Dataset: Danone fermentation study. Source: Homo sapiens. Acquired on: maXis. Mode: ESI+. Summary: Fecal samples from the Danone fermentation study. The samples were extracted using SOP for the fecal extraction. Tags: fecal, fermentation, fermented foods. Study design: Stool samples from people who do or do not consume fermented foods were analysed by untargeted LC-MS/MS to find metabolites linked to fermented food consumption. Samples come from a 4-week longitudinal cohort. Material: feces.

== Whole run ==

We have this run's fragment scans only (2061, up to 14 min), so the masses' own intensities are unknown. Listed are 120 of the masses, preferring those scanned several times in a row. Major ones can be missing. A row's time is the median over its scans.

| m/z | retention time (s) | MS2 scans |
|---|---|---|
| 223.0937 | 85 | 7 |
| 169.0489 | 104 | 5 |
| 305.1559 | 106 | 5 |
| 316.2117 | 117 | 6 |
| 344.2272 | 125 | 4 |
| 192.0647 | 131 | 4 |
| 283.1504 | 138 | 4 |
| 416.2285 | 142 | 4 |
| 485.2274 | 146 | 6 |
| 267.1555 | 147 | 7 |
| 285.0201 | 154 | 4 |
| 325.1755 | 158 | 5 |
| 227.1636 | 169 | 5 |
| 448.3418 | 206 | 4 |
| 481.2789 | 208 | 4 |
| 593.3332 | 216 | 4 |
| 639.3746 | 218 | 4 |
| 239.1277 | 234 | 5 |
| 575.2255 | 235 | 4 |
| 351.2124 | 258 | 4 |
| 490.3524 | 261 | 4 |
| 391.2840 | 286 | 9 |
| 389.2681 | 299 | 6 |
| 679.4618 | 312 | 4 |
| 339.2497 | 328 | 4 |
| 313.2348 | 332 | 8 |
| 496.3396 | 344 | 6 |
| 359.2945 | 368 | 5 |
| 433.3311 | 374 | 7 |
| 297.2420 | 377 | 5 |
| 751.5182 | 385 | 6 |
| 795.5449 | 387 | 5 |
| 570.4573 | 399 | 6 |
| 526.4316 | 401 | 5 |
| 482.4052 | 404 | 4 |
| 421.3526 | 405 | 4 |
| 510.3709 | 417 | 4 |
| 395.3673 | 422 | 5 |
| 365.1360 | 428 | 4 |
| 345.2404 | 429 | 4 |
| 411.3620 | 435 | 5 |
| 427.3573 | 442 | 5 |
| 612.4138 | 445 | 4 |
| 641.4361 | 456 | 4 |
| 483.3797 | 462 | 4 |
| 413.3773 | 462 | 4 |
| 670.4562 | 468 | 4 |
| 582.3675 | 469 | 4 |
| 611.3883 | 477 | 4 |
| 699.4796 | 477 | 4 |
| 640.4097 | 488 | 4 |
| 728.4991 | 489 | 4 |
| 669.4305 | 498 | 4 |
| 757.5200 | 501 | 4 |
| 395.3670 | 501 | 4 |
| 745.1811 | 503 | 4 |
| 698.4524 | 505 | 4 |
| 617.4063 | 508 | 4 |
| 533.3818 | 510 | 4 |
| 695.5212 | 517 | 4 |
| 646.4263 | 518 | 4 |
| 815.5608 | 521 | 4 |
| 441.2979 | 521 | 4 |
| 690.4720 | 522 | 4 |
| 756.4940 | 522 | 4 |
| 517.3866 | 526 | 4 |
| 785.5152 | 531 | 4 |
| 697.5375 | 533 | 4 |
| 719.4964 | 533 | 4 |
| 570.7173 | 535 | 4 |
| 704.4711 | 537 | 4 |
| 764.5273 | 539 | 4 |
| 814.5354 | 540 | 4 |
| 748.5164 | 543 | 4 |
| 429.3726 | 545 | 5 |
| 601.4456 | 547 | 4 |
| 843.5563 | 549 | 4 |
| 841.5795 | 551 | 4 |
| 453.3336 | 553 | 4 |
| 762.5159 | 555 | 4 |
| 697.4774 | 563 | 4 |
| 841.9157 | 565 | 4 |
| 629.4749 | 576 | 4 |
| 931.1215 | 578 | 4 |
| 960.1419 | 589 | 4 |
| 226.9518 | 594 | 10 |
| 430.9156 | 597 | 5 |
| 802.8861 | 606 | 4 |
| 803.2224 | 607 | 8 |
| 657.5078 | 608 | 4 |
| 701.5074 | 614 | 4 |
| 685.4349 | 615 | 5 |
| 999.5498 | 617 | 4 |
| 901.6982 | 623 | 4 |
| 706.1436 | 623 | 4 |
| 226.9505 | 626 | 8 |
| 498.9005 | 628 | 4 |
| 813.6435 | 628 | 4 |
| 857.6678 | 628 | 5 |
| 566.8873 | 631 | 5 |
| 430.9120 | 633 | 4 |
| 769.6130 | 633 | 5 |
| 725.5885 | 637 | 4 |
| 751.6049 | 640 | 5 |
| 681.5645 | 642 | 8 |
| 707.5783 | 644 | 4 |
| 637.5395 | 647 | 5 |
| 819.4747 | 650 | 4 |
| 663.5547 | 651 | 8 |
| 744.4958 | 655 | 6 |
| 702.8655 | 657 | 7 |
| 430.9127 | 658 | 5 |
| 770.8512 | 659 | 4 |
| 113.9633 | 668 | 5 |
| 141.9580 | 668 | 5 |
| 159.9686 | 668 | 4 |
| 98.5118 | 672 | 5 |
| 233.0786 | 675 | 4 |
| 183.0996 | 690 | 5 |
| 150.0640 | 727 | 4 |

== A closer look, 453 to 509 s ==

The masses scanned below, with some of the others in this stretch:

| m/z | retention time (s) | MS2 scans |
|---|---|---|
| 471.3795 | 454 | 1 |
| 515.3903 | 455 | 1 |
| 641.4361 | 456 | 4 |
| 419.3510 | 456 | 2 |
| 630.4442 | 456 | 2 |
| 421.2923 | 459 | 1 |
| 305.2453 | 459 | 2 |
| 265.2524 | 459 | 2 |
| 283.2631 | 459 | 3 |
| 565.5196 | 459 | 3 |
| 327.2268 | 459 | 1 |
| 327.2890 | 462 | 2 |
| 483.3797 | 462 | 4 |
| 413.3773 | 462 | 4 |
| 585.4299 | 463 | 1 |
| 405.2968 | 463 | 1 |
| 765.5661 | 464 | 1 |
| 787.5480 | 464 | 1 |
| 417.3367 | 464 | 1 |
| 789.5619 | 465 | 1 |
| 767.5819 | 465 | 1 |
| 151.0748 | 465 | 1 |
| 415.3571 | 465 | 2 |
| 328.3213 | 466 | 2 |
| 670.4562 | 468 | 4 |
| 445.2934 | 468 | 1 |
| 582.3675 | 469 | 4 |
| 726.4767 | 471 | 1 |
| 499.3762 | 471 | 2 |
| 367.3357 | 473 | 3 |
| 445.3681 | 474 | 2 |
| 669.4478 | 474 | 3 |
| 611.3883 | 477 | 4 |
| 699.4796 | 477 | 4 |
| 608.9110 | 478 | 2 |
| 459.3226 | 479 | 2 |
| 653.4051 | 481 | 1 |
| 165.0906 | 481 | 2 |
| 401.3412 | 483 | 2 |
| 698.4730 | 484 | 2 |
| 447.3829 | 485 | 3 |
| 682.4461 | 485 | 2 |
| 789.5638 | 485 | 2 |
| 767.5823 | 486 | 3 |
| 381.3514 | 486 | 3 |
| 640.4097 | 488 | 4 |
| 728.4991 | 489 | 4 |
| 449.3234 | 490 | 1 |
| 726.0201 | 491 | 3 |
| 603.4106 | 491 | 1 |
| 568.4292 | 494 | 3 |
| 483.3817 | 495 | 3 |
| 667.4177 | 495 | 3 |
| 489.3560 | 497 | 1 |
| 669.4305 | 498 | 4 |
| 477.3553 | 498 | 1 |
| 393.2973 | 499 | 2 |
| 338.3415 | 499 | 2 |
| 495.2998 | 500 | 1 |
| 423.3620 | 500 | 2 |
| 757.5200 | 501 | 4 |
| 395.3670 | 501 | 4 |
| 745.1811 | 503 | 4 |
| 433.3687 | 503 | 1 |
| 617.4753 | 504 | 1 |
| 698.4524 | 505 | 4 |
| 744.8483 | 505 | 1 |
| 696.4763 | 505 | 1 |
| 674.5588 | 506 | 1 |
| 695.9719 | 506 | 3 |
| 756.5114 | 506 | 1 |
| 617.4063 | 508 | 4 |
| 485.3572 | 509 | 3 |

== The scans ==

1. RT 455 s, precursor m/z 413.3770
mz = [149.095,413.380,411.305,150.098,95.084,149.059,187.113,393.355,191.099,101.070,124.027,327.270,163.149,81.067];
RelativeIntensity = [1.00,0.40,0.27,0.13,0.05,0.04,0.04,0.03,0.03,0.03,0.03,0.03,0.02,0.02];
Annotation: Best ion formula, uncertain: C29H49O+. A better scan would help confirm this. (p = 0.84).
Peaks:
m/z 95.084 C7H11+
m/z 149.095 C10H13O+
m/z 413.380 precursor

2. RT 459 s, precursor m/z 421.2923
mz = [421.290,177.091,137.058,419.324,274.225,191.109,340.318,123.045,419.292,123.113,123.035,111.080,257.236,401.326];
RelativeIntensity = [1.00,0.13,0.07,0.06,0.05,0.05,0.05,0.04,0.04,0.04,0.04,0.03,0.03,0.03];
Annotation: Ion formula C23H42NaO5+; adduct and structure open. This ion alone may not settle the call.

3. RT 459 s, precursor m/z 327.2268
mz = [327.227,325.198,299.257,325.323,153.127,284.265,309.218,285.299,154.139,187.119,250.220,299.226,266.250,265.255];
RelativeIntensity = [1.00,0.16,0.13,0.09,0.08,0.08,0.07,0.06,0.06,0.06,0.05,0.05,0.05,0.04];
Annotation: By mass alone: 153.127 C10H17O+.

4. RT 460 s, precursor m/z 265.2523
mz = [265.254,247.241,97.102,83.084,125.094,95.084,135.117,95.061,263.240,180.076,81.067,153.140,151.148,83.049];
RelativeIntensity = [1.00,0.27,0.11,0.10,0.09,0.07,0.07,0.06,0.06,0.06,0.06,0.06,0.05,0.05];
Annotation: Mass differences fit H2O to 247.241. By mass alone: 151.148 C11H19+, 135.117 C10H15+.

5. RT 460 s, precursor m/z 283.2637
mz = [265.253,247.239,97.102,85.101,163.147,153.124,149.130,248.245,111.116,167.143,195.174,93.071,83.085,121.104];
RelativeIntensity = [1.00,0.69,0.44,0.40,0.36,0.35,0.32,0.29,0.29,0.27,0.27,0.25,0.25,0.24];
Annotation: Ion formula C18H35O2+; adduct and structure open. (p = 1.00).
Peaks:
m/z 83.085 C6H11+
m/z 85.101 C6H13+
m/z 93.071 C7H9+
m/z 97.102 C7H13+
m/z 111.116 C8H15+
m/z 167.143 C11H19O+
m/z 195.174 C13H23O+ (C5H12O lost)
m/z 265.253 C18H33O+ (H2O lost)

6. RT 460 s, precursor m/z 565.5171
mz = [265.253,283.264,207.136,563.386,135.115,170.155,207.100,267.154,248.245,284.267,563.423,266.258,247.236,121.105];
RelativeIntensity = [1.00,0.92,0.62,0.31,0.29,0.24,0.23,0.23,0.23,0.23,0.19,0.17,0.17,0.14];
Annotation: Ion formula C36H69O4+; adduct and structure open.

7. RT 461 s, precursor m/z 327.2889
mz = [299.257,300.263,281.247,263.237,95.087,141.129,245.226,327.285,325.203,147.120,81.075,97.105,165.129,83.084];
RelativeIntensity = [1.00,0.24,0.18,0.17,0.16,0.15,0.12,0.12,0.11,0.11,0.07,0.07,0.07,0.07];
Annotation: Likely formula C20H38O3 ([M+H]+, ion C20H39O3+). (p = 0.84).
Peaks:
m/z 83.084 C6H11+
m/z 245.226 C18H29+
m/z 263.237 C18H31O+
m/z 281.247 C18H33O2+ (C2H6O lost)
m/z 299.257 C18H35O3+ (C2H4 lost)
m/z 327.285 precursor

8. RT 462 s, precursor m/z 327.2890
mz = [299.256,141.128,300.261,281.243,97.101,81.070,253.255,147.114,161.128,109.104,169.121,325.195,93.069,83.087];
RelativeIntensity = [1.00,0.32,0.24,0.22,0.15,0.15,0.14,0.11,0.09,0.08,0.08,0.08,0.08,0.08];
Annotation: Likely formula C20H38O3 ([M+H]+, ion C20H39O3+). (p = 0.93).
Possible structures for C20H38O3 [M+H]+ (probability):
ethyl 10-oxooctadecanoate, CCCCCCCCC(=O)CCCCCCCCC(=O)OCC 0.25
not listed 0.75
Peaks:
m/z 81.070 C6H9+
m/z 93.069 C7H9+
m/z 97.101 C7H13+
m/z 141.128 C9H17O+
m/z 169.121 C10H17O2+
m/z 299.256 C18H35O3+ (C2H4 lost)

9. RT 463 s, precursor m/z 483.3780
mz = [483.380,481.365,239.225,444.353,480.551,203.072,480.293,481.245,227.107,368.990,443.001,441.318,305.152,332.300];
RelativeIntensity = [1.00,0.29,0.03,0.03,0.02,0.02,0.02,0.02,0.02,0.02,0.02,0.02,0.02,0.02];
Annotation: Best ion formula, uncertain: C30H52NaO3+. A better scan would help confirm this.

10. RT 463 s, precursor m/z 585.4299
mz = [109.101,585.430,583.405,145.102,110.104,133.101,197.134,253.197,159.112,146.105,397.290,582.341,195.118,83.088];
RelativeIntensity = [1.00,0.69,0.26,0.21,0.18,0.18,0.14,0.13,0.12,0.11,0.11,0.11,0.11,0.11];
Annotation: Best ion formula, uncertain: C40H57O3+.

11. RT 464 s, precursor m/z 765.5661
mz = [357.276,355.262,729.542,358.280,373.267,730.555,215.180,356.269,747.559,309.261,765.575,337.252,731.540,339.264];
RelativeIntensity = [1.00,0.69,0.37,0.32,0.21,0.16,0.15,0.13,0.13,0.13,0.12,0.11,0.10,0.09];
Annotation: Likely formula C48H76O7 ([M+H]+, ion C48H77O7+). (p = 0.81). Likely class: Steroids and steroid derivatives.
Possible structures for C48H76O7 [M+H]+ (probability):
CC(CCC(=O)OC1CCC2(C)C(C1)CC(O)C1C2CCC2(C)C(C(C)CCC(=O)O)CCC12)C1CCC2C3C(=O)CC4CC(O)CCC4(C)C3CCC12C 0.33
not listed 0.67
Peaks:
m/z 215.180 C16H23+
m/z 337.252 C24H33O+
m/z 355.262 C24H35O2+
m/z 356.269 C24H36O2+•
m/z 357.276 C24H37O2+
m/z 729.542 C48H73O5+ (2 H2O lost)
m/z 730.555 C48H74O5+•

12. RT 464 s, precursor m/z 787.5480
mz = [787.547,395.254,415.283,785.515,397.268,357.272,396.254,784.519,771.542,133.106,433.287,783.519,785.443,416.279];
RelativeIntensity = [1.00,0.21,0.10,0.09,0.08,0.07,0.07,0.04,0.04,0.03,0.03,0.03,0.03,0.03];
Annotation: Elutes with scan 11, and together they fit one molecule, C48H76O7, as [M+H]+ there and [M+Na]+ here. So this ion is probably C48H76NaO7+.

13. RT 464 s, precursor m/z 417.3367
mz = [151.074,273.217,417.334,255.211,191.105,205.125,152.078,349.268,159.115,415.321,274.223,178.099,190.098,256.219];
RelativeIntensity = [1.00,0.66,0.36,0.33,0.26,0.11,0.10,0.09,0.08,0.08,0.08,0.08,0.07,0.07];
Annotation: Ion formula C27H45O3+; adduct and structure open. A better scan would help confirm this. Some main peaks are unassigned, so the spectrum may be mixed.

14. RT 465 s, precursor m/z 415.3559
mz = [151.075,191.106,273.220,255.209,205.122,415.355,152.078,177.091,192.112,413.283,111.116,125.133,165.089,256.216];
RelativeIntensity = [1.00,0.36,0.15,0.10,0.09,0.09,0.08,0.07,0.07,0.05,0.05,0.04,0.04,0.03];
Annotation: Best ion formula, uncertain: C28H47O2+. (p = 0.87). Likely class: Prenol lipids.
Possible structures for C28H46O2 [M+H]+ (probability):
CC(C)=CCCC(C)CCCC(C)CCCC1(C)CCc2cc(O)c(C)c(C)c2O1 0.28
CC(C)=CCCC(C)CCCC(C)CCCC1(C)CCc2c(C)c(O)cc(C)c2O1 0.13
not listed 0.59
Peaks:
m/z 111.116 C8H15+
m/z 125.133 C9H17+
m/z 151.075 C9H11O2+
m/z 177.091 C11H13O2+
m/z 191.106 C12H15O2+
m/z 205.122 C13H17O2+
m/z 255.209 C19H27+
m/z 273.220 C19H29O+
m/z 415.355 precursor

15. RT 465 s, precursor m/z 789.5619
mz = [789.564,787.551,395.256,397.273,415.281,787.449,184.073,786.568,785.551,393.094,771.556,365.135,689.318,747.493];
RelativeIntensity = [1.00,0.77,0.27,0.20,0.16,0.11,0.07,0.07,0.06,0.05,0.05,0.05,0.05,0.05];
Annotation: Ion formula C48H78NaO7+; adduct and structure open. This ion alone may not settle the call.

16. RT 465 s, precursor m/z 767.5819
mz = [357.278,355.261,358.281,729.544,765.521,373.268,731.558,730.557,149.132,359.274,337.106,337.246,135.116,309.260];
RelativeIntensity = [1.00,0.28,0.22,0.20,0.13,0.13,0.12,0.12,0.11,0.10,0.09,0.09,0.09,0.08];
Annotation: Likely formula C48H78O7 ([M+H]+, ion C48H79O7+). (p = 0.75). Likely class: Steroids and steroid derivatives.
Possible structures for C48H78O7 [M+H]+ (probability):
CC(CCC(=O)OC1CCC2(C)C(C1)CC(O)C1C2CCC2(C)C(C(C)CCC(=O)O)CCC12)C1CCC2C3C(O)CC4CC(O)CCC4(C)C3CCC12C 0.19
not listed 0.81
Peaks:
m/z 135.116 C10H15+
m/z 149.132 C11H17+
m/z 337.106 C20H17O5+
m/z 355.261 C24H35O2+
m/z 357.278 C24H37O2+
m/z 359.274 C27H35+
m/z 731.558 C48H75O5+ (2 H2O lost)

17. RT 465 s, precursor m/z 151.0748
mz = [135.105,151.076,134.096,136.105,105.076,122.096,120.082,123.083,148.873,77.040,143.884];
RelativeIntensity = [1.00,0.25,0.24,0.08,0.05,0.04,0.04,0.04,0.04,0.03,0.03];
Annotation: Best ion formula, uncertain: C9H11O2+. A better scan would help confirm this.

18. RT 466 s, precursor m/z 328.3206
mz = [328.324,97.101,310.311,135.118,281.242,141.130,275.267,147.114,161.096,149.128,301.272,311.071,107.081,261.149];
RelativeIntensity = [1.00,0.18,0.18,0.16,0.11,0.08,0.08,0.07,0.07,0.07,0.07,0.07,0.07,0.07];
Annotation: By mass alone: 97.101 C7H13+.

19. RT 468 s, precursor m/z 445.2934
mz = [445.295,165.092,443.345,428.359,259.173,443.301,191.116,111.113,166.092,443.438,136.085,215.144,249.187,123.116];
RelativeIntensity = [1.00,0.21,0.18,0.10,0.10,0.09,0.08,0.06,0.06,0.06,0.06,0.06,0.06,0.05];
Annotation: Not annotated.

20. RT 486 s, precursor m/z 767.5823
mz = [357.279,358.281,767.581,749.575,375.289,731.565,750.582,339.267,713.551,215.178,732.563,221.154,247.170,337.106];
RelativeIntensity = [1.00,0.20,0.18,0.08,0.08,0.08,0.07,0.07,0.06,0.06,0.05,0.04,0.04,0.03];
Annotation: Likely formula C48H78O7 ([M+H]+, ion C48H79O7+). (p = 0.94). Likely class: Steroids and steroid derivatives.
Possible structures for C48H78O7 [M+H]+ (probability):
CC(CCC(=O)OC1CCC2(C)C(CCC3C2CC(O)C2(C)C(C(C)CCC(=O)O)CCC32)C1)C1CCC2C3CCC4CC(O)CCC4(C)C3CC(O)C12C 0.07
CC(CCC(=O)OC1CCC2(C)C(C1)CC(O)C1C2CCC2(C)C(C(C)CCC(=O)O)CCC12)C1CCC2C3C(O)CC4CC(O)CCC4(C)C3CCC12C 0.07
CC(CCC(=O)O)C1CCC2C3C(O)CC4CC(OC(=O)CCC(C)C5CCC6C7CCC8CC(O)CCC8(C)C7CC(O)C56C)CCC4(C)C3CCC12C 0.03
not listed 0.83
Peaks:
m/z 215.178 C16H23+
m/z 221.154 C14H21O2+
m/z 339.267 C24H35O+
m/z 357.279 C24H37O2+
m/z 375.289 C24H39O3+
m/z 713.551 C48H73O4+ (3 H2O lost)
m/z 767.581 precursor

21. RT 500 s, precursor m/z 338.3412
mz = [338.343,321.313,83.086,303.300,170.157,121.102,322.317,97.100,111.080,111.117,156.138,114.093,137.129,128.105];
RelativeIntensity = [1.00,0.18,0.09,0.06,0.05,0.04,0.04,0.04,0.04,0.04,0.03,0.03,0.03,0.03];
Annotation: Likely the lipid FA 22:1 amide (C22H43NO, [M+H]+). (p = 0.75).
Peaks:
m/z 83.086 C6H11+
m/z 97.100 C7H13+
m/z 111.080 C7H11O+
m/z 111.117 C8H15+
m/z 156.138 C9H18NO+
m/z 321.313 C22H41O+ (NH3 lost)
m/z 338.343 precursor

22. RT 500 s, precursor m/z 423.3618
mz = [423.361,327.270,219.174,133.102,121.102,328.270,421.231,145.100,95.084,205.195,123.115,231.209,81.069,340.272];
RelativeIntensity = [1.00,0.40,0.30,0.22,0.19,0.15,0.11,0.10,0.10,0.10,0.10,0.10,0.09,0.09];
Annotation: Ion formula C30H47O+; adduct and structure open. A better scan would help confirm this.

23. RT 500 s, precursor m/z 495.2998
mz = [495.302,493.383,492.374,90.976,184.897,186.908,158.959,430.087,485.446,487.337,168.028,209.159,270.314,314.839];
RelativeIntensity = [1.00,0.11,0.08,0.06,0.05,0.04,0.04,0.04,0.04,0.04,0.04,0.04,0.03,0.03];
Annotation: Ion formula C29H45NaO3P+; adduct and structure open. This ion alone may not settle the call.

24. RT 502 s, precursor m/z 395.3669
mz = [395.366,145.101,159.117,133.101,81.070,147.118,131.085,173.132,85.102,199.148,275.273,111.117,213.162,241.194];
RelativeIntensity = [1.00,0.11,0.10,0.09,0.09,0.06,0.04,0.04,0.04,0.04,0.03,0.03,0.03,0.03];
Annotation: Best ion formula, uncertain: C29H47+. (p = 0.88). Likely class: Steroids and steroid derivatives.
Possible structures (probability):
Ikshusterol, CCC(CCC(C)C1CCC2C3C(O)C=C4CC(O)CCC4(C)C3CCC12C)C(C)C as [M+H-2H2O]+ 0.19
Stigmast-4-ene-3,6-diol, CCC(CCC(C)C1CCC2C3CC(O)C4=CC(O)CCC4(C)C3CCC12C)C(C)C as [M+H-2H2O]+ 0.04
CCC(CCC(C)C1CCC2C3C=CC4=CC=CCC4(C)C3CCC12C)C(C)C as [M+H]+ 0.04
not listed 0.73
Peaks:
m/z 81.070 C6H9+
m/z 85.102 C6H13+
m/z 111.117 C8H15+
m/z 131.085 C10H11+
m/z 133.101 C10H13+
m/z 145.101 C11H13+
m/z 159.117 C12H15+
m/z 173.132 C13H17+
m/z 199.148 C15H19+
m/z 213.162 C16H21+
m/z 241.194 C18H25+
m/z 275.273 C20H35+
m/z 395.366 precursor

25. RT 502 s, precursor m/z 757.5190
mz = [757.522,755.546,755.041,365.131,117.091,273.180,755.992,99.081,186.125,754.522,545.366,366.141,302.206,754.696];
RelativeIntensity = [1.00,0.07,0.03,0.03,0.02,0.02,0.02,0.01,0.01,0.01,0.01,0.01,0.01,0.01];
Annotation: By mass alone: 117.091 C6H13O2+, 99.081 C6H11O+.

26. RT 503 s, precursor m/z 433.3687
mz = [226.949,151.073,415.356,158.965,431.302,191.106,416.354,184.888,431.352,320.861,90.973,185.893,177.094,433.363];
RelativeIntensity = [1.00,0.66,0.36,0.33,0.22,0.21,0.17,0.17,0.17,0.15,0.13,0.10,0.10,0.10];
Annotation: Best ion formula, uncertain: C28H49O3+. Some main peaks are unassigned, so the spectrum may be mixed.

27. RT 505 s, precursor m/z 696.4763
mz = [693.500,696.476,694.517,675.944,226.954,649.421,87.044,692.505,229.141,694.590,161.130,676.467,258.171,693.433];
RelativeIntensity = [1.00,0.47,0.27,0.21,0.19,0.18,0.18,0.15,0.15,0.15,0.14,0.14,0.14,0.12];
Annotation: Mass differences fit HF to 676.467. By mass alone: 87.044 C4H7O2+.

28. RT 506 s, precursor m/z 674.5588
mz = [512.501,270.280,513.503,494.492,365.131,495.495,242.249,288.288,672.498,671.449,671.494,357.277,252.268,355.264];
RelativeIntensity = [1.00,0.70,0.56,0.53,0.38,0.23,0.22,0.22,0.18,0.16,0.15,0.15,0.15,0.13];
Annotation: Likely formula C38H75NO8 ([M+H]+, ion C38H76NO8+). (p = 0.75).
Peaks:
m/z 242.249 C15H32NO+
m/z 252.268 C17H34N+
m/z 270.280 C17H36NO+
m/z 288.288 C17H38NO2+
m/z 355.264 C24H35O2+
m/z 357.277 C24H37O2+
m/z 494.492 C32H64NO2+
m/z 512.501 C32H66NO3+
m/z 513.503 C36H65O+

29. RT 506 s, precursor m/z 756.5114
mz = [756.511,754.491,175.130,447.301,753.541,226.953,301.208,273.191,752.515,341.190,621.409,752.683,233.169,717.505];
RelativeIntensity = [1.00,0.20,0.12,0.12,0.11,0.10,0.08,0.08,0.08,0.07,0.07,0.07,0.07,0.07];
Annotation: Best ion formula, uncertain: C41H75NO9P+. A better scan would help confirm this.

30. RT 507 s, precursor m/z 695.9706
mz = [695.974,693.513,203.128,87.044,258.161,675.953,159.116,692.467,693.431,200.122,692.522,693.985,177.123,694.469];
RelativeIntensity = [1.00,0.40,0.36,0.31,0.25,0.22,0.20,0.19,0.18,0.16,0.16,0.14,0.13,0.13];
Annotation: By mass alone: 159.116 C12H15+, 87.044 C4H7O2+.

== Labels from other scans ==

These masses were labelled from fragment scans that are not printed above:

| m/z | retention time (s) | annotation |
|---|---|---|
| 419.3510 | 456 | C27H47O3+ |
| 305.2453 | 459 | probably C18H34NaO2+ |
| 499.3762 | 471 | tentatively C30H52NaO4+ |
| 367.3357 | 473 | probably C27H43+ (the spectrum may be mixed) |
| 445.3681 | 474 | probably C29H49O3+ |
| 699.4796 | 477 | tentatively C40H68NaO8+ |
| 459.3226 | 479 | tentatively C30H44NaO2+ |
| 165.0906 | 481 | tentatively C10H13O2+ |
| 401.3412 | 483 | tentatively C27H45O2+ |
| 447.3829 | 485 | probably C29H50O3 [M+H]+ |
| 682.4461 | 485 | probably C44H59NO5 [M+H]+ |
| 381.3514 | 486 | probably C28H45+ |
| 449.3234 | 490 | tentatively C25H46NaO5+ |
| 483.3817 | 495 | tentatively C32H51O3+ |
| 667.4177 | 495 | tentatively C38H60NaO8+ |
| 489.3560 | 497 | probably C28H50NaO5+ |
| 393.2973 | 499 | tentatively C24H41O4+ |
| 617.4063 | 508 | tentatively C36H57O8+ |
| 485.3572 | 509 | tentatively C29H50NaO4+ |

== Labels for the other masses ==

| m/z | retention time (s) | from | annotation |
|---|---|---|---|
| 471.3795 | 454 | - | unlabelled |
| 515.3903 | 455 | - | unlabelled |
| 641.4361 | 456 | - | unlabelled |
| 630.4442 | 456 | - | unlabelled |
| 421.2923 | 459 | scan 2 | probably C23H42NaO5+ |
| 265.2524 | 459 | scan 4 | unlabelled |
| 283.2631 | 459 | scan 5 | C18H35O2+ |
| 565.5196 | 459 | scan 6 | probably C36H69O4+ |
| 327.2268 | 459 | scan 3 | unlabelled |
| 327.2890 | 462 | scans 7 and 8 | probably C20H38O3 [M+H]+ |
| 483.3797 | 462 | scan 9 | tentatively C30H52NaO3+ |
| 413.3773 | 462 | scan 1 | tentatively C29H49O+ |
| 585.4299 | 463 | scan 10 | tentatively C40H57O3+ |
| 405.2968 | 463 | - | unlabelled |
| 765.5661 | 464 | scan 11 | probably C48H76O7 [M+H]+ |
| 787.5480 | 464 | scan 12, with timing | probably [M+Na]+ of the molecule that gives 765.5661 (C48H76O7) |
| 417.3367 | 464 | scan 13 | probably C27H45O3+ (the spectrum may be mixed) |
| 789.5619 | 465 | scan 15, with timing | probably [M+Na]+ of the molecule that gives 767.5819 (C48H78O7) |
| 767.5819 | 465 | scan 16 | probably C48H78O7 [M+H]+ |
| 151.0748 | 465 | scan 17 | tentatively C9H11O2+ |
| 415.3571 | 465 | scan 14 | tentatively C28H47O2+ |
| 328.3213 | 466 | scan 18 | unlabelled |
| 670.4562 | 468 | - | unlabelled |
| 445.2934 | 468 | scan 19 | unlabelled |
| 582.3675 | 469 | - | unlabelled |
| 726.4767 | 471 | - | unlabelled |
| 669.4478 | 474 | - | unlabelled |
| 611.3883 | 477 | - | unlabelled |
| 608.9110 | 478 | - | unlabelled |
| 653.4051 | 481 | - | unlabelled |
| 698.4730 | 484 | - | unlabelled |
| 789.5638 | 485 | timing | probably [M+Na]+ of the molecule that gives 767.5823 (C48H78O7) |
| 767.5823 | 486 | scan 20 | probably C48H78O7 [M+H]+ |
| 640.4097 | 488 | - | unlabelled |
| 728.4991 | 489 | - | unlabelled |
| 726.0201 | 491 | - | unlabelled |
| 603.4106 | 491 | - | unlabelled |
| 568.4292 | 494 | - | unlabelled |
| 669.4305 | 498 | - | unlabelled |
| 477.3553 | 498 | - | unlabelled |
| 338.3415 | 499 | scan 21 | likely FA 22:1 amide, C22H43NO [M+H]+, usually a lab contaminant |
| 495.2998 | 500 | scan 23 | probably C29H45NaO3P+ |
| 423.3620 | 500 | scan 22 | probably C30H47O+ |
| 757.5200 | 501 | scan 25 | unlabelled |
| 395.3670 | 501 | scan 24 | tentatively C29H47+ |
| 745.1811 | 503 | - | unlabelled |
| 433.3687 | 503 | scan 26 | tentatively C28H49O3+ (the spectrum may be mixed) |
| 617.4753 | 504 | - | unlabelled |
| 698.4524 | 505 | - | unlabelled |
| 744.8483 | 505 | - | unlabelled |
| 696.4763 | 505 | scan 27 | unlabelled |
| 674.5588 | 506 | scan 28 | probably C38H75NO8 [M+H]+ |
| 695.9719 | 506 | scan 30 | unlabelled |
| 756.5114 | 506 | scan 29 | tentatively C41H75NO9P+ |

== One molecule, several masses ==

- At 464 s, 2 masses probably come from one molecule, C48H76O7: 765.5661 [M+H]+ and 787.5480 [M+Na]+.
- At 465 s, 2 masses probably come from one molecule, C48H78O7: 767.5819 [M+H]+ and 789.5619 [M+Na]+.
- At 486 s, 2 masses probably come from one molecule, C48H78O7: 767.5823 [M+H]+ and 789.5638 [M+Na]+.